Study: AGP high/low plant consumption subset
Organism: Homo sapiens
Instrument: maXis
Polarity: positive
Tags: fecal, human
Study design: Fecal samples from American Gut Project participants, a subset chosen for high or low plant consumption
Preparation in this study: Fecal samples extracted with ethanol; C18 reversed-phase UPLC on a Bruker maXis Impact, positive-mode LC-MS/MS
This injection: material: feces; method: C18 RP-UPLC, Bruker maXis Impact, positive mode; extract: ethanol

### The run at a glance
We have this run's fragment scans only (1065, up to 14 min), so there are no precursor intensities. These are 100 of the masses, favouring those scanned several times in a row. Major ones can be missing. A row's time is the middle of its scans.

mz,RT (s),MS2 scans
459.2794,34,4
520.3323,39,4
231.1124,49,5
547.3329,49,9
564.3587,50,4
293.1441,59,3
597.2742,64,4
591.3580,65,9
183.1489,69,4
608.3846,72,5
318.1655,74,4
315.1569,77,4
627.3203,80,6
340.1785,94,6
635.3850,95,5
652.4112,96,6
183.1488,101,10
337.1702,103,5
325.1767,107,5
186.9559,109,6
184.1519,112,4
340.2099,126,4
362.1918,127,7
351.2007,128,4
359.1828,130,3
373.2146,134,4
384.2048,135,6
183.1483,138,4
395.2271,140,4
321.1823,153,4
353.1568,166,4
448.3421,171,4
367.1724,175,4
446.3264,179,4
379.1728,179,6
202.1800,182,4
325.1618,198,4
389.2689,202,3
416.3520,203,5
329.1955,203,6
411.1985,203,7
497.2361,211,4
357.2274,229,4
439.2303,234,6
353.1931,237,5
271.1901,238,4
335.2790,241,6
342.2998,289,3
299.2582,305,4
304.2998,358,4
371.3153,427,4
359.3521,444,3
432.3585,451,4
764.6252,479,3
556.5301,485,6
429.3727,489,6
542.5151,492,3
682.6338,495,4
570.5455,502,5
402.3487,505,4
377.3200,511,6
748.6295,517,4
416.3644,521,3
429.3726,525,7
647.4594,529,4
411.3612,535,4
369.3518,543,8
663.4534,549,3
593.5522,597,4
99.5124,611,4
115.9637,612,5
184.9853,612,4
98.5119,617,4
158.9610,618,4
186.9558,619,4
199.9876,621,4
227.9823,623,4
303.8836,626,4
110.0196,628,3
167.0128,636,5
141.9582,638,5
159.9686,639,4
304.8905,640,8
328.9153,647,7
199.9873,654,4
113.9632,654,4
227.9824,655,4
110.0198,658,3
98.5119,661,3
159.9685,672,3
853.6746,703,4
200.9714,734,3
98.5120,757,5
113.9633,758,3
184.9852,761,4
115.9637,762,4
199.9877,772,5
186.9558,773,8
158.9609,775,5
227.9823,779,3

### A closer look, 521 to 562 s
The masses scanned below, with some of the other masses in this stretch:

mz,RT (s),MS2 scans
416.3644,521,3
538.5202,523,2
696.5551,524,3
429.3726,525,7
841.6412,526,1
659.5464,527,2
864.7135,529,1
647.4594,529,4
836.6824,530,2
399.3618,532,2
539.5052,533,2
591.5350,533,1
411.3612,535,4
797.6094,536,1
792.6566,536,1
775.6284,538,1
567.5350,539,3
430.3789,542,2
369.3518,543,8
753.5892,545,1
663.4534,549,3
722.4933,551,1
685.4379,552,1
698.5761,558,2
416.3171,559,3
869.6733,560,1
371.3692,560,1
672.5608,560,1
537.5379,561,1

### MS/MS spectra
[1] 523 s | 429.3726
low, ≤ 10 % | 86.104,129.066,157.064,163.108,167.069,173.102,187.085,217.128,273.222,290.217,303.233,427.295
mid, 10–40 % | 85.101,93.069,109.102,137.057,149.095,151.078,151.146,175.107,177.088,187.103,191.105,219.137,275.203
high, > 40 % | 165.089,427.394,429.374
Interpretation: Tentative composition C29H49O2+.

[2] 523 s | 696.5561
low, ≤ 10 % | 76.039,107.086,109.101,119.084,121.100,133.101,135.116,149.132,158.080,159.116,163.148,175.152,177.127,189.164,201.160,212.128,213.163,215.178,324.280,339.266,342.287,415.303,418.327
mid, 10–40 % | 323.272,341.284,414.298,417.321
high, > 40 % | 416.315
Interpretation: [M+H]+ of C44H73NO5; probably CCCCCC=CCC=CCCCCCCCC(=O)OC1CCC2(C)C(CCC3C2CCC2(C)C(C(C)CCC(=O)NCC(=O)O)CCC32)C1 or a near isomer. Estimated probability 0.73. Likely class: Steroids and steroid derivatives.
Annotated peaks: 76.039: C2H6NO2+ | 109.101: C8H13+ | 121.100: C9H13+ | 133.101: C10H13+ | 135.116: C10H15+ | 149.132: C11H17+ | 158.080: C7H12NO3+ | 213.163: C16H21+ | 323.272: C24H35+ | 339.266: C24H35O+ | 341.284: C24H37O+ | 414.298: C26H40NO3+ | 416.315: C26H42NO3+

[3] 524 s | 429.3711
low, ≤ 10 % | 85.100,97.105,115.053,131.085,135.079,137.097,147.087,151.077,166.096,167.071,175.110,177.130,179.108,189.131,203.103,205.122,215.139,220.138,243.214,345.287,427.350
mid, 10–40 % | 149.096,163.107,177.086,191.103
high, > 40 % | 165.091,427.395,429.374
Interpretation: Ion formula C29H49O2+; adduct and structure open.

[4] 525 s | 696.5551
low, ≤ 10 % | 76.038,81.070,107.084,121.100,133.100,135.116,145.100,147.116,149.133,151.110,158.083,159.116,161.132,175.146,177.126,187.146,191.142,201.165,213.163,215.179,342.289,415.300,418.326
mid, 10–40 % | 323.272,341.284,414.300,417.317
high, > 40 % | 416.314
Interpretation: [M+H]+ of C44H73NO5; probably CCCCCC=CCC=CCCCCCCCC(=O)OC1CCC2(C)C(CCC3C2CCC2(C)C(C(C)CCC(=O)NCC(=O)O)CCC32)C1 or a near isomer. Estimated probability 0.73.
Annotated peaks: 135.116: C10H15+ | 147.116: C11H15+ | 213.163: C16H21+ | 323.272: C24H35+ | 341.284: C24H37O+ | 414.300: C26H40NO3+ | 416.314: C26H42NO3+

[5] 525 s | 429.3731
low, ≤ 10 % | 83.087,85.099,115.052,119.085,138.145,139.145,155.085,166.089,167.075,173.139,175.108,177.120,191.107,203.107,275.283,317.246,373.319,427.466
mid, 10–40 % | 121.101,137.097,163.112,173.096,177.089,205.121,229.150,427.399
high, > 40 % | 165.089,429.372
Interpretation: Tentative composition C29H49O2+.

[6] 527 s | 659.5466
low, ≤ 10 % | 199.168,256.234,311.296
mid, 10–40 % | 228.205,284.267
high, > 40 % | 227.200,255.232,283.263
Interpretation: [M+H]+ of C38H74O8; probably CCCCCCCCCCCCCCCC(=O)OCCOCCOCCOCCOCCOC(=O)CCCCCCCCCCC or a near isomer. Estimated probability 0.72.
Annotated peaks: 199.168: C12H23O2+ | 227.200: C14H27O2+ | 255.232: C16H31O2+ | 283.263: C18H35O2+

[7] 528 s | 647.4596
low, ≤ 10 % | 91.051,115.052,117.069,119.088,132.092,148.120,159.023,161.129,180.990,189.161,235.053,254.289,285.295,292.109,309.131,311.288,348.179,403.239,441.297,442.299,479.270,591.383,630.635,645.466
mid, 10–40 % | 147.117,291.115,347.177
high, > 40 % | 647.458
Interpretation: Tentatively Irgafos 168, CC(C)(C)c1ccc(OP(Oc2ccc(C(C)(C)C)cc2C(C)(C)C)Oc2ccc(C(C)(C)C)cc2C(C)(C)C)c(C(C)(C)C)c1 (C42H63O3P, [M+H]+). Estimated probability 0.57.
Annotated peaks: 117.069: C9H9+ | 147.117: C11H15+ | 291.115: C23H15+ | 403.239: C24H36O3P+ | 479.270: C30H40O3P+ | 647.458: precursor
Candidates for C42H63O3P [M+H]+, with the chance of each: Irgafos 168, CC(C)(C)c1ccc(OP(Oc2ccc(C(C)(C)C)cc2C(C)(C)C)Oc2ccc(C(C)(C)C)cc2C(C)(C)C)c(C(C)(C)C)c1, p=57% | tris(3,5-ditert-butylphenyl) phosphite, CC(C)(C)c1cc(OP(Oc2cc(C(C)(C)C)cc(C(C)(C)C)c2)Oc2cc(C(C)(C)C)cc(C(C)(C)C)c2)cc(C(C)(C)C)c1, p=4% | other, p=39%

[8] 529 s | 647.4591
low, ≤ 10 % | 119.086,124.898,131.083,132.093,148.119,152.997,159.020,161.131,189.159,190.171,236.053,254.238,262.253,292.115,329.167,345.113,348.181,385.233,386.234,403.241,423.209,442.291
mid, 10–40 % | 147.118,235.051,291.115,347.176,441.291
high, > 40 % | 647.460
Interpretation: Ion C42H64O3P+, likely [M+H]+ of C42H63O3P; structure open. Estimated probability 0.87. Likely class: Benzene and substituted derivatives.
Annotated peaks: 119.086: C9H11+ | 159.020: C6H8O3P+ | 161.131: C12H17+ | 190.171: C14H22+• | 235.051: C12H12O3P+ | 347.176: C20H28O3P+ | 423.209: C26H32O3P+ | 647.460: precursor

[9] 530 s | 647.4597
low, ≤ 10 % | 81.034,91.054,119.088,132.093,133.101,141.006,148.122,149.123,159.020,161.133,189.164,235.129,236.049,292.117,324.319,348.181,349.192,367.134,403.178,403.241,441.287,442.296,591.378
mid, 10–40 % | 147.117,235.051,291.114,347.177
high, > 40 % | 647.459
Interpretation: Tentatively Irgafos 168, CC(C)(C)c1ccc(OP(Oc2ccc(C(C)(C)C)cc2C(C)(C)C)Oc2ccc(C(C)(C)C)cc2C(C)(C)C)c(C(C)(C)C)c1 (C42H63O3P, [M+H]+). Estimated probability 0.58.
Annotated peaks: 91.054: C7H7+ | 133.101: C10H13+ | 147.117: C11H15+ | 159.020: C6H8O3P+ | 161.133: C12H17+ | 189.164: C14H21+ | 235.051: C12H12O3P+ | 291.114: C16H20O3P+ | 349.192: C20H30O3P+ | 647.459: precursor
Candidates for C42H63O3P [M+H]+, with the chance of each: Irgafos 168, CC(C)(C)c1ccc(OP(Oc2ccc(C(C)(C)C)cc2C(C)(C)C)Oc2ccc(C(C)(C)C)cc2C(C)(C)C)c(C(C)(C)C)c1, p=58% | tris(3,5-ditert-butylphenyl) phosphite, CC(C)(C)c1cc(OP(Oc2cc(C(C)(C)C)cc(C(C)(C)C)c2)Oc2cc(C(C)(C)C)cc(C(C)(C)C)c2)cc(C(C)(C)C)c1, p=4% | other, p=38%

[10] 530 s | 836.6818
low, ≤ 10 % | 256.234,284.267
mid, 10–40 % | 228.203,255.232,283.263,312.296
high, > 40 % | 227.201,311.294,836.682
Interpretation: Tentatively CCCCCCCCCCCCCCCCCC(=O)OCCOCCOCCOCCOCCOCCOCCOCCOC(=O)CCCCCCCCCCC or a related isomer (C46H90O11, [M+NH4]+). Estimated probability 0.52.
Annotated peaks: 227.201: C14H27O2+ | 255.232: C16H31O2+ | 283.263: C18H35O2+ | 311.294: C20H39O2+ | 836.682: precursor

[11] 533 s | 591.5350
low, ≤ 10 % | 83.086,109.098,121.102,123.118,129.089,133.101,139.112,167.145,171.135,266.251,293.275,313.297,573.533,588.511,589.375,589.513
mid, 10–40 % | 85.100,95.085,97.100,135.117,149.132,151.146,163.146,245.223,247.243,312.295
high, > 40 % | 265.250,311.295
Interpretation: Small ions: 149.132 C11H17+, 135.117 C10H15+, 133.101 C10H13+, 97.100 C7H13+, 95.085 C7H11+, 85.100 C6H13+, 83.086 C6H11+.

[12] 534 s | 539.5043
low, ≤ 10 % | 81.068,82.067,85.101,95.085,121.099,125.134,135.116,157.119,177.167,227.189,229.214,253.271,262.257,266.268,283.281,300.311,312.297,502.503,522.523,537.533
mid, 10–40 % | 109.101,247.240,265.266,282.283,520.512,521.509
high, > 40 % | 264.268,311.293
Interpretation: Tentative composition C34H67O4+. Much of the strong signal is not assigned to this ion.

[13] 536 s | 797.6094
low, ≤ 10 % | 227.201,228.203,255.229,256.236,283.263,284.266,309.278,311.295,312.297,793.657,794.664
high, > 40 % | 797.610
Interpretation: Tentative composition C44H86NaO10+. Another ion of the same compound would help confirm this.

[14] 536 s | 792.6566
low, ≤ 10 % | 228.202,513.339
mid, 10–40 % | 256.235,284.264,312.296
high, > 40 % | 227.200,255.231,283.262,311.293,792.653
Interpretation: Tentatively CCCCCCCCCCCCCCCCCC(=O)OCCOCCOCCOCCOCCOCCOCCOC(=O)CCCCCCCCCCC or a related isomer (C44H86O10, [M+NH4]+). Estimated probability 0.58.
Annotated peaks: 227.200: C14H27O2+ | 255.231: C16H31O2+ | 283.262: C18H35O2+ | 311.293: C20H39O2+ | 792.653: precursor

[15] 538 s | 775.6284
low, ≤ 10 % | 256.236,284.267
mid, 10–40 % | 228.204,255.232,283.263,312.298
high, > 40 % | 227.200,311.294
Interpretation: Appears at about the same time as scan 14, and together they fit one molecule, C44H86O10, as [M+NH4]+ there and [M+H]+ here. That would make the ion C44H87O10+.
Annotated peaks: 227.200: C14H27O2+ | 255.232: C16H31O2+ | 283.263: C18H35O2+ | 311.294: C20H39O2+

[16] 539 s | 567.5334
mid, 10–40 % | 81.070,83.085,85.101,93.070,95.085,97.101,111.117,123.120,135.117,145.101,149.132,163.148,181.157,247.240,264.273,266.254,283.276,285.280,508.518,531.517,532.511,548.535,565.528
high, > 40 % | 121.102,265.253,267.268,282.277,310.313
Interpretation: Tentative composition C36H71O4+.

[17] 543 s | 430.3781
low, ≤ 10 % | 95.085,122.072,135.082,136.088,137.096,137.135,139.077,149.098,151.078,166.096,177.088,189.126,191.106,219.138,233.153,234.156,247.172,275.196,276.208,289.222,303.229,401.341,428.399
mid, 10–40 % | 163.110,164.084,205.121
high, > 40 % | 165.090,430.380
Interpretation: Tentative composition C29H49O2+. What was isolated is the M+1 isotope of that ion. Estimated probability 0.70.

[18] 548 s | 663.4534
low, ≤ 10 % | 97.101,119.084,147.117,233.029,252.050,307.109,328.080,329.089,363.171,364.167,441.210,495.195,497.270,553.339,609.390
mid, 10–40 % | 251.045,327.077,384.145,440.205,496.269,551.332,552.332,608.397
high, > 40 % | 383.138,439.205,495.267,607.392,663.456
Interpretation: [M+H]+ of C42H63O4P, probably Tris(2,4-di-tert-butylphenyl)phosphate, CC(C)(C)c1ccc(OP(=O)(Oc2ccc(C(C)(C)C)cc2C(C)(C)C)Oc2ccc(C(C)(C)C)cc2C(C)(C)C)c(C(C)(C)C)c1. Estimated probability 0.81.
Annotated peaks: 119.084: C9H11+ | 251.045: C12H12O4P+ | 307.109: C16H20O4P+ | 327.077: C18H16O4P+ | 383.138: C22H24O4P+ | 495.267: C30H40O4P+ | 607.392: C38H56O4P+ | 663.456: precursor
Candidates for C42H63O4P [M+H]+, with the chance of each: Tris(2,4-di-tert-butylphenyl)phosphate, CC(C)(C)c1ccc(OP(=O)(Oc2ccc(C(C)(C)C)cc2C(C)(C)C)Oc2ccc(C(C)(C)C)cc2C(C)(C)C)c(C(C)(C)C)c1, p=81% | other, p=19%

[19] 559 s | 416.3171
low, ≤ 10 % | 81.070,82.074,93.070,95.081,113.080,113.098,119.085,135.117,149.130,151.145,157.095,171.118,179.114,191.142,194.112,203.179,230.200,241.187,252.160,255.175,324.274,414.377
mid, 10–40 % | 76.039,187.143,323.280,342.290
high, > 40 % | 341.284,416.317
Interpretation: Tentatively Glycolithocholic acid, CC(CCC(=O)NCC(=O)O)C1CCC2C3CCC4CC(O)CCC4(C)C3CCC12C or a related isomer (C26H43NO4, [M+H-H2O]+). Estimated probability 0.56.
Annotated peaks: 76.039: C2H6NO2+ | 81.070: C6H9+ | 93.070: C7H9+ | 119.085: C9H11+ | 135.117: C10H15+ | 191.142: C13H19O+ | 203.179: C15H23+ | 252.160: C14H22NO3+ | 341.284: C24H37O+ | 342.290: C24H38O+• | 416.317: precursor
Candidates for C26H43NO4 [M+H-H2O]+, with the chance of each: Glycolithocholic acid, CC(CCC(=O)NCC(=O)O)C1CCC2C3CCC4CC(O)CCC4(C)C3CCC12C, p=26% | other, p=74%

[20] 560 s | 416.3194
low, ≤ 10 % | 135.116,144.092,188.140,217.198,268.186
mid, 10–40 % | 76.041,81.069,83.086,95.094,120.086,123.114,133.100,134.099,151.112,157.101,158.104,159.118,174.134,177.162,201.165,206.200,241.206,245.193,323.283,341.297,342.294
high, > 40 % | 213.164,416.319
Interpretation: Tentative composition C23H46NO3S+. Estimated probability 0.57.
Annotated peaks: 81.069: C6H9+ | 83.086: C6H11+ | 134.099: C6H16NS+ | 135.116: C10H15+ | 151.112: C10H15O+ | 157.101: C12H13+ | 213.164: C16H21+ | 217.198: C13H29S+ | 245.193: C14H29OS+ | 416.319: precursor

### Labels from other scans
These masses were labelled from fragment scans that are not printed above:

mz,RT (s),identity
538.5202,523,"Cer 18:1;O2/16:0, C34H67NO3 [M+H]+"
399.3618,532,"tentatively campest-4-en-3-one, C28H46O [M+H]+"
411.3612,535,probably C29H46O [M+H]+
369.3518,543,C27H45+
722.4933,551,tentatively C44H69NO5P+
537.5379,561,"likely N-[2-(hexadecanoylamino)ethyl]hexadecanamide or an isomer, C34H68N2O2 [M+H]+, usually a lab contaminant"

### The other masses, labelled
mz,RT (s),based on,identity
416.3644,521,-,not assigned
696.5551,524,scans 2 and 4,"likely CCCCCC=CCC=CCCCCCCCC(=O)OC1CCC2(C)C(CCC3C2CCC2(C)C(C(C)CCC(=O)NCC(=O)O)CCC32)C1 or an isomer, C44H73NO5 [M+H]+"
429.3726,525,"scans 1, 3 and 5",tentatively C29H49O2+
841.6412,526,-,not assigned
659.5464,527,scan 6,"likely CCCCCCCCCCCCCCCC(=O)OCCOCCOCCOCCOCCOC(=O)CCCCCCCCCCC or an isomer, C38H74O8 [M+H]+, usually a lab contaminant"
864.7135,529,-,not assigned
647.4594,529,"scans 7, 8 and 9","tentatively Irgafos 168, C42H63O3P [M+H]+, usually a lab contaminant"
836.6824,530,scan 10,"tentatively CCCCCCCCCCCCCCCCCC(=O)OCCOCCOCCOCCOCCOCCOCCOCCOC(=O)CCCCCCCCCCC or an isomer, C46H90O11 [M+NH4]+, usually a lab contaminant"
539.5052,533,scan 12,tentatively C34H67O4+ (the spectrum may be mixed)
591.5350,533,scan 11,not assigned
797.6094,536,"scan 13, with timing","probably [M+Na]+ of the molecule that gives 792.6566 (C44H86O10), usually a lab contaminant"
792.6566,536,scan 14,"tentatively CCCCCCCCCCCCCCCCCC(=O)OCCOCCOCCOCCOCCOCCOCCOC(=O)CCCCCCCCCCC or an isomer, C44H86O10 [M+NH4]+, usually a lab contaminant"
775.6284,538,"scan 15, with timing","probably [M+H]+ of the molecule that gives 792.6566 (C44H86O10), usually a lab contaminant"
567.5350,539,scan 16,tentatively C36H71O4+
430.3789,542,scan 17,perhaps an isotope peak of C29H49O2+
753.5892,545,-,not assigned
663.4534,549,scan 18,"likely Tris(2,4-di-tert-butylphenyl)phosphate, C42H63O4P [M+H]+, usually a lab contaminant"
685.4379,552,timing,"probably [M+Na]+ of the molecule that gives 663.4534 (likely Tris(2,4-di-tert-butylphenyl)phosphate), usually a lab contaminant"
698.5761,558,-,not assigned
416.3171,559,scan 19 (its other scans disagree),"tentatively Glycolithocholic acid or an isomer, C26H43NO4 [M+H-H2O]+"
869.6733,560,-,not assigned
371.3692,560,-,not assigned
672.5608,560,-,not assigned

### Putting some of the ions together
- At 536 s, 3 masses probably come from one molecule, tentatively CCCCCCCCCCCCCCCCCC(=O)OCCOCCOCCOCCOCCOCCOCCOC(=O)CCCCCCCCCCC or an isomer (C44H86O10), usually a lab contaminant: 792.6566 [M+NH4]+, 775.6284 [M+H]+ and 797.6094 [M+Na]+.
- At 549 s, 2 masses probably come from one molecule, likely Tris(2,4-di-tert-butylphenyl)phosphate (C42H63O4P), usually a lab contaminant: 663.4534 [M+H]+ and 685.4379 [M+Na]+.